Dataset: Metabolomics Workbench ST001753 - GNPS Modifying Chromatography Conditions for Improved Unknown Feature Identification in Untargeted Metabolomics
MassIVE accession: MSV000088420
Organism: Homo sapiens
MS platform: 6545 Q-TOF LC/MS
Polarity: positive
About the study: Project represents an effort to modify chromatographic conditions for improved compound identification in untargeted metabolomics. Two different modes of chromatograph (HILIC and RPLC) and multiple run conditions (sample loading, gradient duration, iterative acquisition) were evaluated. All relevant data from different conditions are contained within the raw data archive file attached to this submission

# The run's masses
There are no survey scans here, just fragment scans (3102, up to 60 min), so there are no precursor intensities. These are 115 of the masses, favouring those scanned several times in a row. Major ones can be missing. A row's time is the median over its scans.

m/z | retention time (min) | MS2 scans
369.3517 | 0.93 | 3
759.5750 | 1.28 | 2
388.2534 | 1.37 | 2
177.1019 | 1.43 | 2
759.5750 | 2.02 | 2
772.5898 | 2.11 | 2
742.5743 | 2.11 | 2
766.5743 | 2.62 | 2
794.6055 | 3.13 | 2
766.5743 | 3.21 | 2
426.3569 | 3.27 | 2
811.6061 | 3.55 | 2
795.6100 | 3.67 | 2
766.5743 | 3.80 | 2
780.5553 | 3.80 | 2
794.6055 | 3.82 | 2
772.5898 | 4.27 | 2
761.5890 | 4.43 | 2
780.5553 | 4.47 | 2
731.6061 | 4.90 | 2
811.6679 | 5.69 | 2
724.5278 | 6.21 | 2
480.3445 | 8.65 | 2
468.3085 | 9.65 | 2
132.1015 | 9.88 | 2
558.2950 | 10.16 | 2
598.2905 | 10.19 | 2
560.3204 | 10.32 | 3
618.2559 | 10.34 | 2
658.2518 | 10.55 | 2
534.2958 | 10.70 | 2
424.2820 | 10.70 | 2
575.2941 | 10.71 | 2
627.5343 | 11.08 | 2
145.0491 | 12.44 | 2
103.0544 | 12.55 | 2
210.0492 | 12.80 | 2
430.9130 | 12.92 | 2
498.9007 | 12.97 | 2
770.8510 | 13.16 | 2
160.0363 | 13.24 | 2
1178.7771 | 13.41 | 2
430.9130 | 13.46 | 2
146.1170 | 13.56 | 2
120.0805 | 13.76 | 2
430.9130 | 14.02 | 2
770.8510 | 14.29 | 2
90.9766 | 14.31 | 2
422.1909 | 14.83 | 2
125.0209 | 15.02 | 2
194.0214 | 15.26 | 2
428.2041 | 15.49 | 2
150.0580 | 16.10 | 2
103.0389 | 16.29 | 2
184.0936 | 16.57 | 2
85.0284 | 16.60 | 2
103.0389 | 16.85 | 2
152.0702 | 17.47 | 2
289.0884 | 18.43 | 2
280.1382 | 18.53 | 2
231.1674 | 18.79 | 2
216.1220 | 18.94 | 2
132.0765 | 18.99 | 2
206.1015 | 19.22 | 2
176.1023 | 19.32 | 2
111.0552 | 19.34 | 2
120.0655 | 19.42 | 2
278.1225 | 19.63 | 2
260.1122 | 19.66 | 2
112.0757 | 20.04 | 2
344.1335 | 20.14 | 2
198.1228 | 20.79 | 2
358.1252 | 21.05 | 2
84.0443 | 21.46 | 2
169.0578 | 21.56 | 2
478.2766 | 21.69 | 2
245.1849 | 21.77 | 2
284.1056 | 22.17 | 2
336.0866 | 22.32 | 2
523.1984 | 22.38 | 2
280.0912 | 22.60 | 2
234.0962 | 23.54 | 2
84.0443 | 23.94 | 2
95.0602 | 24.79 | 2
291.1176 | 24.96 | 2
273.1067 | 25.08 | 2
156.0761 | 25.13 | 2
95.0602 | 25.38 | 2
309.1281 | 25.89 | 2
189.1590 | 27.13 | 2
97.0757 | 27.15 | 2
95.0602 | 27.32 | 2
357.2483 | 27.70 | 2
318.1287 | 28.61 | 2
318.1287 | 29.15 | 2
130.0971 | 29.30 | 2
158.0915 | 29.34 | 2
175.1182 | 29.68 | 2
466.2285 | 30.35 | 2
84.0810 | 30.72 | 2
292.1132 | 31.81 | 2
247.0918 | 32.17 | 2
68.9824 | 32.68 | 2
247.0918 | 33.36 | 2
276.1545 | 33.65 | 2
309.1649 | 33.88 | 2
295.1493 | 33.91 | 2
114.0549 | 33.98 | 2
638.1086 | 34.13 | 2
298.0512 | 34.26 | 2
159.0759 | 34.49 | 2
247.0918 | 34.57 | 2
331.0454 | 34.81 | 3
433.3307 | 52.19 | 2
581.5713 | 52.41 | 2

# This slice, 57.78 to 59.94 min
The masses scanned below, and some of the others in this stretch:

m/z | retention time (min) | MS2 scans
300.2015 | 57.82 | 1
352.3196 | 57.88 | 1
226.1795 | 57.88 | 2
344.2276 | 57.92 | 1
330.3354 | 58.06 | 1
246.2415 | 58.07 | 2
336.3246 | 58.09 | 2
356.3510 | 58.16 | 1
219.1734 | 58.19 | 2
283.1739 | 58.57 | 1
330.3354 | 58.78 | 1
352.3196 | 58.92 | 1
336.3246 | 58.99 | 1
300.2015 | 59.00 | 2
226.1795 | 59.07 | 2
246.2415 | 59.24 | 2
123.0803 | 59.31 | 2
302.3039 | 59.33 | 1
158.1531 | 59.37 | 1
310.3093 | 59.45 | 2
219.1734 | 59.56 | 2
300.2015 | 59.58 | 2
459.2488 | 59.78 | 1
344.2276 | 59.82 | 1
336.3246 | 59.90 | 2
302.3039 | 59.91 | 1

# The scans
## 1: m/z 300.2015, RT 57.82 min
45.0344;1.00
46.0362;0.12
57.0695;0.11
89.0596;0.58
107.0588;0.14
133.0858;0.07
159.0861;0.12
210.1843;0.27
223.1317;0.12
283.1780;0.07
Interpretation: Likely Hexaethylene glycol, OCCOCCOCCOCCOCCOCCO (C12H26O7, [M+NH4]+).
Structure candidates for C12H26O7 [M+NH4]+, most likely first:
  0.82 Hexaethylene glycol, OCCOCCOCCOCCOCCOCCO
  0.18 not listed
Peak assignments:
  45.0344: C2H5O+
  57.0695: C4H9+
  89.0596: C4H9O2+
  133.0858: C6H13O3+

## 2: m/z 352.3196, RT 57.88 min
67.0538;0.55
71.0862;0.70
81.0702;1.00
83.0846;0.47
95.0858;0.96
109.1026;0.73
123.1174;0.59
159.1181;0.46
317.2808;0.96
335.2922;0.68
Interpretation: Ion formula probably C22H42NO2+.
Peak assignments:
  67.0538: C5H7+
  71.0862: C5H11+
  81.0702: C6H9+
  83.0846: C6H11+
  95.0858: C7H11+
  109.1026: C8H13+
  123.1174: C9H15+
  159.1181: C12H15+
  317.2808: C22H37O+ loss of H2O + NH3
  335.2922: C22H39O2+ loss of NH3

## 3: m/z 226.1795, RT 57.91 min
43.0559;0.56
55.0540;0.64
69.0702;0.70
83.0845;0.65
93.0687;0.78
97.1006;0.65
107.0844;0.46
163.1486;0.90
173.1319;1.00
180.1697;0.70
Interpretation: Likely formula C13H23NO2 ([M+H]+, ion C13H24NO2+).
Structure candidates for C13H23NO2 [M+H]+, most likely first:
  0.09 azacyclotetradecane-2,14-dione, O=C1CCCCCCCCCCCC(=O)N1
  0.03 12-cyanododecanoic acid, N#CCCCCCCCCCCCC(=O)O
  0.88 not listed
Peak assignments:
  55.0540: C4H7+
  69.0702: C5H9+
  83.0845: C6H11+
  93.0687: C7H9+
  97.1006: C7H13+
  107.0844: C8H11+
  163.1486: C12H19+ loss of CH5NO2
  173.1319: C13H17+ loss of 2 H2O + NH3

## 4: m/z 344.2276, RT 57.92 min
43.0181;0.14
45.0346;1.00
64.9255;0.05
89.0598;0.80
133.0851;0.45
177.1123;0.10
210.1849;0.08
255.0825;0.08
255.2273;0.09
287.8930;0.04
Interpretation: [M+NH4]+ of C14H30O8; probably heptaethylene glycol, OCCOCCOCCOCCOCCOCCOCCO or a near isomer. Likely class: Organooxygen compounds.
Structure candidates for C14H30O8 [M+NH4]+, most likely first:
  0.44 heptaethylene glycol, OCCOCCOCCOCCOCCOCCOCCO
  0.56 not listed
Peak assignments:
  43.0181: C2H3O+
  45.0346: C2H5O+
  89.0598: C4H9O2+
  133.0851: C6H13O3+
  177.1123: C8H17O4+
  210.1849: C13H24NO+

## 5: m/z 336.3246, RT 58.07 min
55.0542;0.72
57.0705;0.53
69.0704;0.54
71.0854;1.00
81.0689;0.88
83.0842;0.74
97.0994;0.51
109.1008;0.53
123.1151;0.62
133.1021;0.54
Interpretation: Tentatively the lipid FA 22:2 amide (C22H41NO, [M+H]+). This scan alone may not settle the call.
Peak assignments:
  55.0542: C4H7+
  57.0705: C4H9+
  69.0704: C5H9+
  71.0854: C5H11+
  81.0689: C6H9+
  83.0842: C6H11+
  109.1008: C8H13+
  133.1021: C10H13+

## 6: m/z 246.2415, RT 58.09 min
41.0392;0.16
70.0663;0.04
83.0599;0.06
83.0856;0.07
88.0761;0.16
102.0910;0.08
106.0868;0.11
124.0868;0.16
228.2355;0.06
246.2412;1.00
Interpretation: Composition C14H32NO2+; not identified further. Likely class: Fatty Acyls.
Peak assignments:
  41.0392: C3H5+
  83.0856: C6H11+
  246.2412: C14H32NO2+ (precursor)

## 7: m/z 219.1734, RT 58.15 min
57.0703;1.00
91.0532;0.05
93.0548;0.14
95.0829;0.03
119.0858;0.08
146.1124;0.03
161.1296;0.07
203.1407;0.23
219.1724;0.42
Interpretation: Composition C15H23O+; not identified further. This scan alone may not settle the call.
Structure candidates for C15H22O [M+H]+, most likely first:
  0.14 C=C1C=C(C(C)(C)C)C(=O)C(C(C)(C)C)=C1
  0.04 3,5-Di-tert-butylbenzaldehyde, CC(C)(C)c1cc(C=O)cc(C(C)(C)C)c1
  0.82 not listed
Peak assignments:
  57.0703: C4H9+
  91.0532: C7H7+
  119.0858: C9H11+
  219.1724: C15H23O+ (precursor)

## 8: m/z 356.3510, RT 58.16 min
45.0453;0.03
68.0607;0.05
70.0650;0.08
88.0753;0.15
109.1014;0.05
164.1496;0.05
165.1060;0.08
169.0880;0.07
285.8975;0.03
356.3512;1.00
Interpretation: Small ions: 109.1014 C8H13+, 88.0753 C4H10NO+, 70.0650 C4H8N+.

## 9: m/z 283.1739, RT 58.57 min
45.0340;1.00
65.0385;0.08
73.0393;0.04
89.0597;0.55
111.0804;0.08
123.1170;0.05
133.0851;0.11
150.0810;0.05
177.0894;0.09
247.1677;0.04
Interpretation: Composition C12H27O7+; not identified further. Likely class: Organooxygen compounds. May be an in-source fragment.
Peak assignments:
  45.0340: C2H5O+
  65.0385: C5H5+
  89.0597: C4H9O2+
  111.0804: C7H11O+
  123.1170: C9H15+
  133.0851: C6H13O3+

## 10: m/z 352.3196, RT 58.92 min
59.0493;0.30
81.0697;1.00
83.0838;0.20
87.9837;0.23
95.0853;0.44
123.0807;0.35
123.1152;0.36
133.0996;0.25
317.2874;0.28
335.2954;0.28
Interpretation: Ion formula probably C22H42NO2+.
Peak assignments:
  59.0493: C3H7O+
  81.0697: C6H9+
  95.0853: C7H11+
  123.0807: C8H11O+
  123.1152: C9H15+
  335.2954: C22H39O2+ loss of NH3

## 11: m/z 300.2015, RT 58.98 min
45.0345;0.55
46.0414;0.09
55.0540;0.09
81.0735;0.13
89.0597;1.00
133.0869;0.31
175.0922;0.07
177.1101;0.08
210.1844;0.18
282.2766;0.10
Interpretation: Likely Hexaethylene glycol, OCCOCCOCCOCCOCCOCCO (C12H26O7, [M+NH4]+).
Structure candidates for C12H26O7 [M+NH4]+, most likely first:
  0.87 Hexaethylene glycol, OCCOCCOCCOCCOCCOCCO
  0.13 not listed
Peak assignments:
  45.0345: C2H5O+
  55.0540: C4H7+
  89.0597: C4H9O2+
  133.0869: C6H13O3+

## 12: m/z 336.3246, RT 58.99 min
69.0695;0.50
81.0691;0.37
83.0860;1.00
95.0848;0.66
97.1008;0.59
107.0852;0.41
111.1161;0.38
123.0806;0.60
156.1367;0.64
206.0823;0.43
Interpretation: Ion formula probably C22H42NO+. This spectrum alone may not be enough to confirm it.
Peak assignments:
  69.0695: C5H9+
  81.0691: C6H9+
  83.0860: C6H11+
  95.0848: C7H11+
  97.1008: C7H13+
  107.0852: C8H11+
  111.1161: C8H15+
  123.0806: C8H11O+
  156.1367: C9H18NO+

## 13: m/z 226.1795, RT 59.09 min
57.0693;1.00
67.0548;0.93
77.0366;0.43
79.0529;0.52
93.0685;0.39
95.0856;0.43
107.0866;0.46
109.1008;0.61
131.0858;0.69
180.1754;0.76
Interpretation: Likely formula C13H23NO2 ([M+H]+, ion C13H24NO2+).
Peak assignments:
  57.0693: C4H9+
  67.0548: C5H7+
  79.0529: C6H7+
  93.0685: C7H9+
  95.0856: C7H11+
  107.0866: C8H11+
  109.1008: C8H13+
  131.0858: C10H11+
  180.1754: C12H22N+ loss of CH2O2

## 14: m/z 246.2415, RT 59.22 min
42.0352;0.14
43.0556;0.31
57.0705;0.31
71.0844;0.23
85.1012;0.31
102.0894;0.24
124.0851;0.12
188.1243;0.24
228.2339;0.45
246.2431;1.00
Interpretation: Likely formula C14H31NO2 ([M+H]+, ion C14H32NO2+).
Structure candidates for C14H31NO2 [M+H]+, most likely first:
  0.29 2-[decyl(2-hydroxyethyl)amino]ethanol, CCCCCCCCCCN(CCO)CCO
  0.71 not listed
Peak assignments:
  42.0352: C2H4N+
  43.0556: C3H7+
  57.0705: C4H9+
  71.0844: C5H11+
  85.1012: C6H13+
  228.2339: C14H30NO+ loss of H2O
  246.2431: C14H32NO2+ (precursor)

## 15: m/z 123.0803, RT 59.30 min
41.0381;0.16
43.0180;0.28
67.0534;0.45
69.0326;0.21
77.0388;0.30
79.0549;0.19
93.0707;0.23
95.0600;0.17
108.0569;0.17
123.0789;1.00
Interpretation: Losses from the precursor: CH2O to 93.0707, C2H6O to 77.0388. Small ions: 93.0707 C7H9+, 79.0549 C6H7+, 77.0388 C6H5+, 43.0180 C2H3O+, 41.0381 C3H5+.

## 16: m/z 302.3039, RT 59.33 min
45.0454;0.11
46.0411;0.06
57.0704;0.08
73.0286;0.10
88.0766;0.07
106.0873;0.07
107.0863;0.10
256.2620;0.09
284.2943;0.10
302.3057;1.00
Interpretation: Ion formula probably C18H40NO2+.
Peak assignments:
  57.0704: C4H9+
  73.0286: C3H5O2+
  88.0766: C4H10NO+
  106.0873: C4H12NO2+
  107.0863: C8H11+
  256.2620: C16H34NO+ loss of C2H6O
  284.2943: C18H38NO+ loss of H2O
  302.3057: C18H40NO2+ (precursor)

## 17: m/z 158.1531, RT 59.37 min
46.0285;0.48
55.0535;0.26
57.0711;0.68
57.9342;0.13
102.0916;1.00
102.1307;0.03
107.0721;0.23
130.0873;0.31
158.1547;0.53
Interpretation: Likely formula C9H19NO ([M+H]+, ion C9H20NO+).
Peak assignments:
  46.0285: CH4NO+
  55.0535: C4H7+
  57.0711: C4H9+
  102.0916: C5H12NO+ loss of C4H8
  158.1547: C9H20NO+ (precursor)

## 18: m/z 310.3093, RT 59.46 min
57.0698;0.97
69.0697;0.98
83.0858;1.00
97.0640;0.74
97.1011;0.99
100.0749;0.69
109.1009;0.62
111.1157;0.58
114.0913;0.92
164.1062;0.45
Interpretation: Tentatively the lipid FA 20:1 amide (C20H39NO, [M+H]+).
Peak assignments:
  57.0698: C4H9+
  69.0697: C5H9+
  83.0858: C6H11+
  97.0640: C6H9O+
  97.1011: C7H13+
  100.0749: C5H10NO+
  109.1009: C8H13+
  111.1157: C8H15+
  114.0913: C6H12NO+

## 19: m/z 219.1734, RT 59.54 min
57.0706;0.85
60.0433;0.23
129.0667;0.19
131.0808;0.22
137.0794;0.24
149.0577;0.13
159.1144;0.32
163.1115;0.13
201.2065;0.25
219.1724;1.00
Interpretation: Ion formula probably C15H23O+.

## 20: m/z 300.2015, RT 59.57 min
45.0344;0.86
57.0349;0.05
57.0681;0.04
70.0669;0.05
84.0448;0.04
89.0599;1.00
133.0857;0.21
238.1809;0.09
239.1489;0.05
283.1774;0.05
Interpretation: Likely Hexaethylene glycol, OCCOCCOCCOCCOCCOCCO (C12H26O7, [M+NH4]+).
Structure candidates for C12H26O7 [M+NH4]+, most likely first:
  0.89 Hexaethylene glycol, OCCOCCOCCOCCOCCOCCO
  0.11 not listed
Peak assignments:
  45.0344: C2H5O+
  57.0349: C3H5O+
  89.0599: C4H9O2+
  133.0857: C6H13O3+
  239.1489: C10H23O6+ loss of C2H7NO
  283.1774: C12H27O7+ loss of NH3

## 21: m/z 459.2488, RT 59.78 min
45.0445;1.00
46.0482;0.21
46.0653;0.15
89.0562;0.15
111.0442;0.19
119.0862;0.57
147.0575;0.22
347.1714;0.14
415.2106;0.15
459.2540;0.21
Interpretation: Small ions: 119.0862 C9H11+, 46.0653 C2H8N+.

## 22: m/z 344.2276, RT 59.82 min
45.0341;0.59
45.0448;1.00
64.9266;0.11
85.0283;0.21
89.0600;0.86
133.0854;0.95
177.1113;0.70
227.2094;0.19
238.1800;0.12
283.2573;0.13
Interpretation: Small ions: 89.0600 C4H9O2+, 85.0283 C4H5O2+, 45.0341 C2H5O+.

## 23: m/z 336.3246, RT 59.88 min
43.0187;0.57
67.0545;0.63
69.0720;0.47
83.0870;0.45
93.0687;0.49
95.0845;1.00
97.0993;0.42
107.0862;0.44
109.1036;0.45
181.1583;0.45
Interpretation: Ion formula probably C22H42NO+. This spectrum alone may not be enough to confirm it.
Peak assignments:
  43.0187: C2H3O+
  67.0545: C5H7+
  83.0870: C6H11+
  93.0687: C7H9+
  95.0845: C7H11+
  107.0862: C8H11+
  181.1583: C12H21O+

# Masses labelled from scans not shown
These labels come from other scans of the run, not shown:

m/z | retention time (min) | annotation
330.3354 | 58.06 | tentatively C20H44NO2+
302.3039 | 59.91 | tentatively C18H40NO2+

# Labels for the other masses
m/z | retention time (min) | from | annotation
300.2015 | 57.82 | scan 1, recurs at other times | likely Hexaethylene glycol, C12H26O7 [M+NH4]+, usually a lab contaminant (perhaps background, or a peak's tail)
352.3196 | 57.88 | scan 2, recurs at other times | tentatively C22H42NO2+ (perhaps background, or a peak's tail)
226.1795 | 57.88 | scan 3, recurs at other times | probably C13H23NO2 [M+H]+ (perhaps background, or a peak's tail)
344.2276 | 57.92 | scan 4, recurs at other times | likely heptaethylene glycol or an isomer, C14H30O8 [M+NH4]+, usually a lab contaminant (perhaps background, or a peak's tail)
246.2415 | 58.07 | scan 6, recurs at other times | C14H32NO2+ (perhaps background, or a peak's tail)
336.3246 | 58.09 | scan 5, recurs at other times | tentatively FA 22:2 amide, C22H41NO [M+H]+, usually a lab contaminant (perhaps background, or a peak's tail)
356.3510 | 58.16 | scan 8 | unlabelled
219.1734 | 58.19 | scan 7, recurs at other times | probably C15H23O+ (perhaps background, or a peak's tail)
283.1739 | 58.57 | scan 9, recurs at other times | C12H27O7+ (perhaps background, or a peak's tail)
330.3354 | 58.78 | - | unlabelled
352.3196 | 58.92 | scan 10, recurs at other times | tentatively C22H42NO2+ (perhaps background, or a peak's tail)
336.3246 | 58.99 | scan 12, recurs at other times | tentatively C22H42NO+ (perhaps background, or a peak's tail)
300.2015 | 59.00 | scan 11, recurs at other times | likely Hexaethylene glycol, C12H26O7 [M+NH4]+, usually a lab contaminant (perhaps background, or a peak's tail)
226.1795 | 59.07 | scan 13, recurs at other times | probably C13H23NO2 [M+H]+ (perhaps background, or a peak's tail)
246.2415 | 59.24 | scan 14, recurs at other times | probably C14H31NO2 [M+H]+ (perhaps background, or a peak's tail)
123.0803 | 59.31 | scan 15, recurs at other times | unlabelled (perhaps background, or a peak's tail)
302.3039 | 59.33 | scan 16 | tentatively C18H40NO2+
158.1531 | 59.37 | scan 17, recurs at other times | probably C9H19NO [M+H]+ (perhaps background, or a peak's tail)
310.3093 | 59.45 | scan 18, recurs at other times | tentatively FA 20:1 amide, C20H39NO [M+H]+ (perhaps background, or a peak's tail)
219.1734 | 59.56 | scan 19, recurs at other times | tentatively C15H23O+ (perhaps background, or a peak's tail)
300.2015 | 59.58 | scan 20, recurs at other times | likely Hexaethylene glycol, C12H26O7 [M+NH4]+, usually a lab contaminant (perhaps background, or a peak's tail)
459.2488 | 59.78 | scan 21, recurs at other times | unlabelled (perhaps background, or a peak's tail)
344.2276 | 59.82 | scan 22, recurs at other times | unlabelled (perhaps background, or a peak's tail)
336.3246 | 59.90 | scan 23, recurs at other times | tentatively C22H42NO+ (perhaps background, or a peak's tail)